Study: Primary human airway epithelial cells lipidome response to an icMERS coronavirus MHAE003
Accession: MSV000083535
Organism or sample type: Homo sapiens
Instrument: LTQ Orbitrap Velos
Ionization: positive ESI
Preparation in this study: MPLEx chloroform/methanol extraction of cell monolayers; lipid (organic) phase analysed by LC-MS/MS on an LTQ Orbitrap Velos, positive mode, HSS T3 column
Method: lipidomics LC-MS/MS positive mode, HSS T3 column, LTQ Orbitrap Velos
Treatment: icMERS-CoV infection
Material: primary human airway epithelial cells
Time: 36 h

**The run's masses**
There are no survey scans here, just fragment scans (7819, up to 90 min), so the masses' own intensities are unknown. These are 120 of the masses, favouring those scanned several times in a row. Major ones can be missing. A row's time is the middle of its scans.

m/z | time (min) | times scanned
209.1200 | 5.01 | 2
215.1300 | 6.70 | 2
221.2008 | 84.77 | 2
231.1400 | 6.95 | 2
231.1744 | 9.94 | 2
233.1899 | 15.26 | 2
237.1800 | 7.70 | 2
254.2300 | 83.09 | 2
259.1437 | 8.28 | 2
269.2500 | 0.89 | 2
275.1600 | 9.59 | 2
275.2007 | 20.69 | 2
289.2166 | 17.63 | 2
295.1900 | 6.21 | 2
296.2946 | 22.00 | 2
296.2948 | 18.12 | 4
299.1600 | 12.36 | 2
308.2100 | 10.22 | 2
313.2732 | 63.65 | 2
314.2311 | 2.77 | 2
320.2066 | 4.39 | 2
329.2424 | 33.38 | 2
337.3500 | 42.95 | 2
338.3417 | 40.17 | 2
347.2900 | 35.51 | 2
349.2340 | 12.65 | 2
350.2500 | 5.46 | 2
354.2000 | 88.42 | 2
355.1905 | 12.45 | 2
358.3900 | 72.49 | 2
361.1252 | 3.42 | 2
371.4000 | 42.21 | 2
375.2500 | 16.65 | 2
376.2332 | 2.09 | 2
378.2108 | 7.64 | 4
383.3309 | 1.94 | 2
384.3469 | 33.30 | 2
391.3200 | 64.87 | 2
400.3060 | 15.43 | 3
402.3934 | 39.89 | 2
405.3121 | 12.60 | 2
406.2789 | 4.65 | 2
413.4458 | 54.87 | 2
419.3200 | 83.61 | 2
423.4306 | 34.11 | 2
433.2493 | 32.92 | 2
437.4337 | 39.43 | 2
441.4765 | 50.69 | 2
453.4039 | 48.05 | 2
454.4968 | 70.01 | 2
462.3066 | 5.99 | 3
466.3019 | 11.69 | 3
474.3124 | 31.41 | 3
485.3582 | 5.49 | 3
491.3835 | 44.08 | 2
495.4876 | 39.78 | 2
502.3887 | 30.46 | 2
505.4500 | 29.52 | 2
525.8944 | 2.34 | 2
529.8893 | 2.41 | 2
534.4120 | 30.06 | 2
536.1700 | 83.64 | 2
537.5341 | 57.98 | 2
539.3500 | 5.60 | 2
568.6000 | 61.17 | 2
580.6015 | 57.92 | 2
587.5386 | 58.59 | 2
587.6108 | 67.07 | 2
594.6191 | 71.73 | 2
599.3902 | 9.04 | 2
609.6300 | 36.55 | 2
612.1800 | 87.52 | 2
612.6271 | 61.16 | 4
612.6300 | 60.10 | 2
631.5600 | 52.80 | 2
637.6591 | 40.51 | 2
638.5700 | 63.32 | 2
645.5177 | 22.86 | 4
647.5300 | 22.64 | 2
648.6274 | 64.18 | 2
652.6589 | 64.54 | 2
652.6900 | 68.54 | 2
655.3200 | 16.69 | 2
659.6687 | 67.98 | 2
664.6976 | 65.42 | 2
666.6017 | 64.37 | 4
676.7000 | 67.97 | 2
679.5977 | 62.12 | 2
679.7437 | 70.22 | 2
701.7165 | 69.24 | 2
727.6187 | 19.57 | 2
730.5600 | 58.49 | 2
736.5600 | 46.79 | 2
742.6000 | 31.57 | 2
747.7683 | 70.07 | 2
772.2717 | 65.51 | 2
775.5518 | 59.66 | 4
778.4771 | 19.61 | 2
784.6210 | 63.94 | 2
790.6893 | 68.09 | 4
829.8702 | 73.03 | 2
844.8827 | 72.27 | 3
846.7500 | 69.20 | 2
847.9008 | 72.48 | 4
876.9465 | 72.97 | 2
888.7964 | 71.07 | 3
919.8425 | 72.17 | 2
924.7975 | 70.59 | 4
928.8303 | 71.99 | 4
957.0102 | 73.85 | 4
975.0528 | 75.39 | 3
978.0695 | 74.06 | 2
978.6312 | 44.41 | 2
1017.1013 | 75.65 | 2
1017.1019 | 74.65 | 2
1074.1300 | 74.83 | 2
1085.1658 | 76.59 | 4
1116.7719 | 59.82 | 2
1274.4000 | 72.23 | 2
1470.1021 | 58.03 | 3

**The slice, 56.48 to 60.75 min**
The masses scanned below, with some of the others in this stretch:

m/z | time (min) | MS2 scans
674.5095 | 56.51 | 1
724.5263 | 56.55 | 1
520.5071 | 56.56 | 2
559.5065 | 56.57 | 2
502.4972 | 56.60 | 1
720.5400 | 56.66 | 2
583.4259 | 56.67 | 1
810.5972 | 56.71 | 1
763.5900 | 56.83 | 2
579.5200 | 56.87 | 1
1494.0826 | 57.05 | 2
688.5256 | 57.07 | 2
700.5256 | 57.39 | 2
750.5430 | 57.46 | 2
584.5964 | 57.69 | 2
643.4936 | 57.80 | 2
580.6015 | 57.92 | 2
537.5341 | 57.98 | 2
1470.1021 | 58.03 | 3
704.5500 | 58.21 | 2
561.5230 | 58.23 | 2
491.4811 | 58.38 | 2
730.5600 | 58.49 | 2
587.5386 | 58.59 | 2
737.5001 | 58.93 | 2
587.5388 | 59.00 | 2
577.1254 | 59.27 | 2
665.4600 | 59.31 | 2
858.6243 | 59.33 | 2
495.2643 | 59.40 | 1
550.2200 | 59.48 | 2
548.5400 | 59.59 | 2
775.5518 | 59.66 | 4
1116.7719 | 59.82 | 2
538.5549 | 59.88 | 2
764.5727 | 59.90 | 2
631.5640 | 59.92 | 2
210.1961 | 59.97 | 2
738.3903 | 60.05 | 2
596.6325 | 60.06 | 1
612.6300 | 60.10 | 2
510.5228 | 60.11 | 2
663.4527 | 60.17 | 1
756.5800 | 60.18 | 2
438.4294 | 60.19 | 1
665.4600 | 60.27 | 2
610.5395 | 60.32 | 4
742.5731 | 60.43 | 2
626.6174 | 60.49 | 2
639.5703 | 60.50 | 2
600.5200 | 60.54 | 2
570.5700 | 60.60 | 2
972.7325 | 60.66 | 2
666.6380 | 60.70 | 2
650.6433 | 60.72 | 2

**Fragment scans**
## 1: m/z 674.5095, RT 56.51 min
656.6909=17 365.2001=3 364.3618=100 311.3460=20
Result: Ion formula probably C37H73NO7P+. A better scan would help confirm this. Some main peaks are unassigned, so the spectrum may be mixed.

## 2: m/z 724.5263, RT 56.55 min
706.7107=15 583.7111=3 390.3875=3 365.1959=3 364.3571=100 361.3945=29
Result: Likely the lipid PE 36:3 (C41H76NO8P, [M+H-H2O]+). (p = 0.71).
Annotated peaks:
- 364.3571 C24H46NO+

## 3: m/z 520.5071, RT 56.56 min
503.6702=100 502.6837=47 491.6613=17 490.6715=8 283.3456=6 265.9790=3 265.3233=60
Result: Ion formula C34H66NO2+; adduct and structure open. A better scan would help confirm this. Some main peaks are unassigned, so the spectrum may be mixed.

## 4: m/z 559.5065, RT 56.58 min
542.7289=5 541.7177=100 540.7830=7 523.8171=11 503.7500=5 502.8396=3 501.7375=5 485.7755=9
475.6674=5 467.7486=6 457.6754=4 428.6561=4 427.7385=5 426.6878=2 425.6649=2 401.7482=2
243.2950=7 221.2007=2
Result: Ion formula probably C37H67O3+. Another ion of the same compound would help confirm this. Some main peaks are unassigned, so the spectrum may be mixed.

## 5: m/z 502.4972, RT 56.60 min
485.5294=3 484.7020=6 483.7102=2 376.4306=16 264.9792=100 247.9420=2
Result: Ion formula C34H64NO+; adduct and structure open. Another ion of the same compound would help confirm this.

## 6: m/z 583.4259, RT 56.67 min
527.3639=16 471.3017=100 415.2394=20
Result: Likely formula C37H59O3P ([M+H]+, ion C37H60O3P+). (p = 0.83). Class: Benzene and substituted derivatives.
Annotated peaks:
- 415.2394 C25H36O3P+
- 471.3017 C29H44O3P+
- 527.3639 C33H52O3P+
Structure candidates for C37H59O3P [M+H]+, most likely first:
- CCCCC(CC)COP1Oc2c(cc(C(C)(C)C)cc2C(C)(C)C)Cc2cc(C(C)(C)C)cc(C(C)(C)C)c2O1 (0.10)
- CCCCCCCCOP1Oc2c(cc(C(C)(C)C)cc2C(C)(C)C)Cc2cc(C(C)(C)C)cc(C(C)(C)C)c2O1 (0.10)
- CCCCCCCCOc1c(C(C)(C)C)cc(C(C)(C)C)c2c1Cc1cc(C(C)(C)C)cc(C(C)(C)C)c1OPO2 (0.03)
- other (0.77)

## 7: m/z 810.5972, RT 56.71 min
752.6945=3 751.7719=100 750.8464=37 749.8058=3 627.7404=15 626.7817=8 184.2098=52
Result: Ion formula probably C46H85NO8P+. Some main peaks are unassigned, so the spectrum may be mixed.

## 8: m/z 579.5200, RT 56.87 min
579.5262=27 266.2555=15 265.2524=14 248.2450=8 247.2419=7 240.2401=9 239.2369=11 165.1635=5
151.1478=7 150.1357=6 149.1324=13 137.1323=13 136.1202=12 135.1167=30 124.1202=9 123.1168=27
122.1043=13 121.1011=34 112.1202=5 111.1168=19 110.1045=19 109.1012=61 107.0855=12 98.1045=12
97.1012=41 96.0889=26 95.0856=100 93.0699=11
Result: Small ions: 151.1478 C11H19+, 149.1324 C11H17+, 137.1323 C10H17+, 135.1167 C10H15+, 123.1168 C9H15+, 121.1011 C9H13+, 111.1168 C8H15+, 109.1012 C8H13+, 107.0855 C8H11+, 97.1012 C7H13+, 95.0856 C7H11+, 93.0699 C7H9+.

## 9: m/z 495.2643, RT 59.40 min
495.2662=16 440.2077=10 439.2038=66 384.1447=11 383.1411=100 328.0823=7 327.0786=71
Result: Ion formula C30H40O4P+; adduct and structure open. (p = 1.00). Class: Organic phosphoric acids and derivatives.
Annotated peaks:
- 327.0786 C18H16O4P+
- 383.1411 C22H24O4P+
- 439.2038 C26H32O4P+
- 495.2662 C30H40O4P+ precursor

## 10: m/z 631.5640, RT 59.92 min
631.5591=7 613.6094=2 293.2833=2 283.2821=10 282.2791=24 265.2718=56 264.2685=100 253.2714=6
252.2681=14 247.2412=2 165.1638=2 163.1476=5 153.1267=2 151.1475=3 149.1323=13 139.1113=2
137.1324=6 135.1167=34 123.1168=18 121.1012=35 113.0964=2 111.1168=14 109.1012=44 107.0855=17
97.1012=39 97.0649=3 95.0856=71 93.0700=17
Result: Ion formula probably C41H75O4+. A better scan would help confirm this. (p = 0.71).
Annotated peaks:
- 93.0700 C7H9+
- 95.0856 C7H11+
- 97.1012 C7H13+
- 107.0855 C8H11+
- 109.1012 C8H13+
- 111.1168 C8H15+
- 121.1012 C9H13+
- 123.1168 C9H15+
- 135.1167 C10H15+
- 137.1324 C10H17+
- 149.1323 C11H17+
- 163.1476 C12H19+
- 631.5591 C41H75O4+ precursor

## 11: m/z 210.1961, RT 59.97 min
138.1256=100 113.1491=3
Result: Ion formula C12H24N3+; adduct and structure open. A better scan would help confirm this. Some main peaks are unassigned, so the spectrum may be mixed.

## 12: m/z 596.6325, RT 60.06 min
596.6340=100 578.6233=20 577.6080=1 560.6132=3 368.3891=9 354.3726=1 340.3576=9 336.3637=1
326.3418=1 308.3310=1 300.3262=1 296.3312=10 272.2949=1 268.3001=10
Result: Likely formula C39H81NO2 ([M+H]+, ion C39H82NO2+). (p = 0.82).
Annotated peaks:
- 268.3001 C18H38N+
- 272.2949 C17H38NO+
- 296.3312 C20H42N+
- 300.3262 C19H42NO+
- 326.3418 C21H44NO+
- 340.3576 C22H46NO+
- 354.3726 C23H48NO+
- 368.3891 C24H50NO+
- 560.6132 C39H78N+
- 578.6233 C39H80NO+
- 596.6340 C39H82NO2+ precursor

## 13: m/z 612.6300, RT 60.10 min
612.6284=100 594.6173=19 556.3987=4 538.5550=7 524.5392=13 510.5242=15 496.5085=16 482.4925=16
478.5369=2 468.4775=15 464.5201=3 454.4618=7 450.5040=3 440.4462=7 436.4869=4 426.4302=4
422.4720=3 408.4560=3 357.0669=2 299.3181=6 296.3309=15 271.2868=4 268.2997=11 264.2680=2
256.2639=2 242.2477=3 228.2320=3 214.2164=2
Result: Tentative formulas, best first: C39H82NO3+ 0.87. Top candidate: [M+H]+ of C39H81NO3. Under C39H82NO3+: fragment formulas: 594.6173 C39H80NO2+, 538.5550 C35H72NO2+, 524.5392 C34H70NO2+, 510.5242 C33H68NO2+, 496.5085 C32H66NO2+, 482.4925 C31H64NO2+, 478.5369 C33H68N+, 468.4775 C30H62NO2+, 464.5201 C32H66N+, 454.4618 C29H60NO2+, 450.5040 C31H64N+, 440.4462 C28H58NO2+, 436.4869 C30H62N+, 426.4302 C27H56NO2+, 422.4720 C29H60N+, 408.4560 C28H58N+, 296.3309 C20H42N+, 268.2997 C18H38N+, 264.2680 C18H34N+, 256.2639 C16H34NO+, 242.2477 C15H32NO+, 228.2320 C14H30NO+, 214.2164 C13H28NO+.

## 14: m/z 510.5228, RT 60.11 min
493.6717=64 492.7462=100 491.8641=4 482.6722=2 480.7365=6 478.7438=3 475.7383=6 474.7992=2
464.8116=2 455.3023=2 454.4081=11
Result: Ion formula C33H68NO2+; adduct and structure open. A better scan would help confirm this. Some main peaks are unassigned, so the spectrum may be mixed.

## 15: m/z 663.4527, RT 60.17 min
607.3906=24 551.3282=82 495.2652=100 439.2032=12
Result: [M+H]+ of C42H63O4P, probably Tris(2,4-di-tert-butylphenyl)phosphate, CC(C)(C)c1ccc(OP(=O)(Oc2ccc(C(C)(C)C)cc2C(C)(C)C)Oc2ccc(C(C)(C)C)cc2C(C)(C)C)c(C(C)(C)C)c1. (p = 0.80). Class: Organic phosphoric acids and derivatives.
Annotated peaks:
- 439.2032 C26H32O4P+
- 495.2652 C30H40O4P+
- 551.3282 C34H48O4P+
- 607.3906 C38H56O4P+
Structure candidates for C42H63O4P [M+H]+, most likely first:
- Tris(2,4-di-tert-butylphenyl)phosphate, CC(C)(C)c1ccc(OP(=O)(Oc2ccc(C(C)(C)C)cc2C(C)(C)C)Oc2ccc(C(C)(C)C)cc2C(C)(C)C)c(C(C)(C)C)c1 (0.80)
- tris(3,5-ditert-butylphenyl) phosphate, CC(C)(C)c1cc(OP(=O)(Oc2cc(C(C)(C)C)cc(C(C)(C)C)c2)Oc2cc(C(C)(C)C)cc(C(C)(C)C)c2)cc(C(C)(C)C)c1 (0.04)
- other (0.16)

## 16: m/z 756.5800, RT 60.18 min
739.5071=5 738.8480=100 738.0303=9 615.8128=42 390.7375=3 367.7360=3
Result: Ion formula probably C43H81NO7P+. The selected precursor is its M+2 isotope peak.

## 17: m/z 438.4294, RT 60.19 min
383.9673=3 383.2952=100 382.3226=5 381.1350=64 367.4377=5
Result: Ion formula C28H56NO2+; adduct and structure open. A better scan would help confirm this. Some main peaks are unassigned, so the spectrum may be mixed.

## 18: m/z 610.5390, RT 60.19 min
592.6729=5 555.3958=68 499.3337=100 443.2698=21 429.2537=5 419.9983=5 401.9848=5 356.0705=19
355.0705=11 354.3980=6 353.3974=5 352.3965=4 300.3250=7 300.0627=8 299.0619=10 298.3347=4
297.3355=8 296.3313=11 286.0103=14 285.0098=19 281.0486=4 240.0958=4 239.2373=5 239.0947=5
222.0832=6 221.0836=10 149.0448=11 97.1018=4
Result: Likely siloxane background ion. A better scan would help confirm this. (p = 0.92)

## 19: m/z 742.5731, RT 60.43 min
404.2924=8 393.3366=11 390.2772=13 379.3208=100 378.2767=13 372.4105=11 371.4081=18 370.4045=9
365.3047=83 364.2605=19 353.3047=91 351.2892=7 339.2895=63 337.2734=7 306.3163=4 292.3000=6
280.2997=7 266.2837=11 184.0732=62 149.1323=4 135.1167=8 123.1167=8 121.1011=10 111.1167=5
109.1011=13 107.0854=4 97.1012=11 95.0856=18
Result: Ion formula C42H81NO7P+; adduct and structure open. (p = 0.96). Class: Glycerophospholipids.
Annotated peaks:
- 95.0856 C7H11+
- 97.1012 C7H13+
- 107.0854 C8H11+
- 109.1011 C8H13+
- 111.1167 C8H15+
- 121.1011 C9H13+
- 123.1167 C9H15+
- 135.1167 C10H15+
- 184.0732 C5H15NO4P+
- 266.2837 C18H36N+
- 280.2997 C19H38N+
- 292.3000 C20H38N+
- 306.3163 C21H40N+
- 337.2734 C21H37O3+
- 339.2895 C21H39O3+
- 351.2892 C22H39O3+
- 353.3047 C22H41O3+
- 364.2605 C18H39NO4P+
- 365.3047 C23H41O3+
- 370.4045 C24H52NO+
- 379.3208 C24H43O3+
- 393.3366 C25H45O3+

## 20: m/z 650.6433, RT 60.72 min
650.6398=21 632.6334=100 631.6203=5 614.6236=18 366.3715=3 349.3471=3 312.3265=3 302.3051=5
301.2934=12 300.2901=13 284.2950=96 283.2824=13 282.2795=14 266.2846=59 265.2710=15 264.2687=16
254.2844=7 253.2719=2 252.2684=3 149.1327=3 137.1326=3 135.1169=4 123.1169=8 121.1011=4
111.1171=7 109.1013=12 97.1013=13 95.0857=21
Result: Ion formula C42H84NO3+; adduct and structure open. (p = 1.00). Class: Sphingolipids.
Annotated peaks:
- 95.0857 C7H11+
- 97.1013 C7H13+
- 109.1013 C8H13+
- 111.1171 C8H15+
- 121.1011 C9H13+
- 123.1169 C9H15+
- 135.1169 C10H15+
- 254.2844 C17H36N+
- 264.2687 C18H34N+
- 266.2846 C18H36N+
- 282.2795 C18H36NO+
- 284.2950 C18H38NO+
- 300.2901 C18H38NO2+
- 302.3051 C18H40NO2+
- 614.6236 C42H80NO+
- 632.6334 C42H82NO2+
- 650.6398 C42H84NO3+ precursor

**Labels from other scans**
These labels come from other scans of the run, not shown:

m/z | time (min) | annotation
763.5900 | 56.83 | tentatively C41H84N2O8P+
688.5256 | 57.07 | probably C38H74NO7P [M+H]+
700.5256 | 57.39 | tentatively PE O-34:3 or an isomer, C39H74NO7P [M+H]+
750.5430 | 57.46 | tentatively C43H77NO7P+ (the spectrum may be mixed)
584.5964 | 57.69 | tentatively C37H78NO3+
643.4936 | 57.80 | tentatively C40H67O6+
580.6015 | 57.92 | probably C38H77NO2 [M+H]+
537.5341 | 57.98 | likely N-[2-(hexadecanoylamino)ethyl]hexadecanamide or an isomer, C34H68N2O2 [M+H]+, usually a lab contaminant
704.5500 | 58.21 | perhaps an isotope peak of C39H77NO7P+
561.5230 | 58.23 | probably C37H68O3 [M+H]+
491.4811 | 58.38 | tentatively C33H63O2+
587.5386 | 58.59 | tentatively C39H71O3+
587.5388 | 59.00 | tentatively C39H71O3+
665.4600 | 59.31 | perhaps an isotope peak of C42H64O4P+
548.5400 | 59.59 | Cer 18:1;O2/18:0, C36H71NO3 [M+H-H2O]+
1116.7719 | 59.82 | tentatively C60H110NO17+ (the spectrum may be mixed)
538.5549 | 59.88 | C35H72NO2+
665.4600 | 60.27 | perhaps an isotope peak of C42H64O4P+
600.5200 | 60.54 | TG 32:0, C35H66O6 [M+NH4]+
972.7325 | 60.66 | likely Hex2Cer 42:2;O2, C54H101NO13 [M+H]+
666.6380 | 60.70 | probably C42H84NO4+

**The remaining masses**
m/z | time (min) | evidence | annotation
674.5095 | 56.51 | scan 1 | tentatively C37H73NO7P+ (the spectrum may be mixed)
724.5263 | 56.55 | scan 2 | likely PE 36:3, C41H76NO8P [M+H-H2O]+
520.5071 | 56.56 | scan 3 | probably C34H66NO2+ (the spectrum may be mixed)
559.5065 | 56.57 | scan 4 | tentatively C37H67O3+ (the spectrum may be mixed)
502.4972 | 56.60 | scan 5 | probably C34H64NO+
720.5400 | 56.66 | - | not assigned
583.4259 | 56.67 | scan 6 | probably C37H59O3P [M+H]+
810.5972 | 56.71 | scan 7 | tentatively C46H85NO8P+ (the spectrum may be mixed)
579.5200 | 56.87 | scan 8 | not assigned
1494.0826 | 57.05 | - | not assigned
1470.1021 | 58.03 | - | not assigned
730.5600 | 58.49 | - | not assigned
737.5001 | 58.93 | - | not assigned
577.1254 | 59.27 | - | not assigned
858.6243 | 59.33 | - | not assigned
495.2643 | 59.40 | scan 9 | C30H40O4P+
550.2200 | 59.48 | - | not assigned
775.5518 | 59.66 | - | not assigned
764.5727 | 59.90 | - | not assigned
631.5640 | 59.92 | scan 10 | tentatively C41H75O4+
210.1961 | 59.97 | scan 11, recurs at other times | probably C12H24N3+ (the spectrum may be mixed) (perhaps background, or a peak's tail)
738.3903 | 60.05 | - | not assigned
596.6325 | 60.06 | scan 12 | probably C39H81NO2 [M+H]+
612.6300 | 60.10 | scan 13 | not assigned
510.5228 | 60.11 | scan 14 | probably C33H68NO2+ (the spectrum may be mixed)
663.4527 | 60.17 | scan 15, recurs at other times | likely Tris(2,4-di-tert-butylphenyl)phosphate, C42H63O4P [M+H]+, usually a lab contaminant (perhaps background, or a peak's tail)
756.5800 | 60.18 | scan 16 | perhaps an isotope peak of C43H81NO7P+
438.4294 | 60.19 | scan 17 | probably C28H56NO2+ (the spectrum may be mixed)
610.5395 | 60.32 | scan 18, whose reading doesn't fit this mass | not assigned
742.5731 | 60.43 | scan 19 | C42H81NO7P+
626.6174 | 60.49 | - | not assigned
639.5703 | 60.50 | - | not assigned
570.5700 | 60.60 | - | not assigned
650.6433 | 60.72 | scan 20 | C42H84NO3+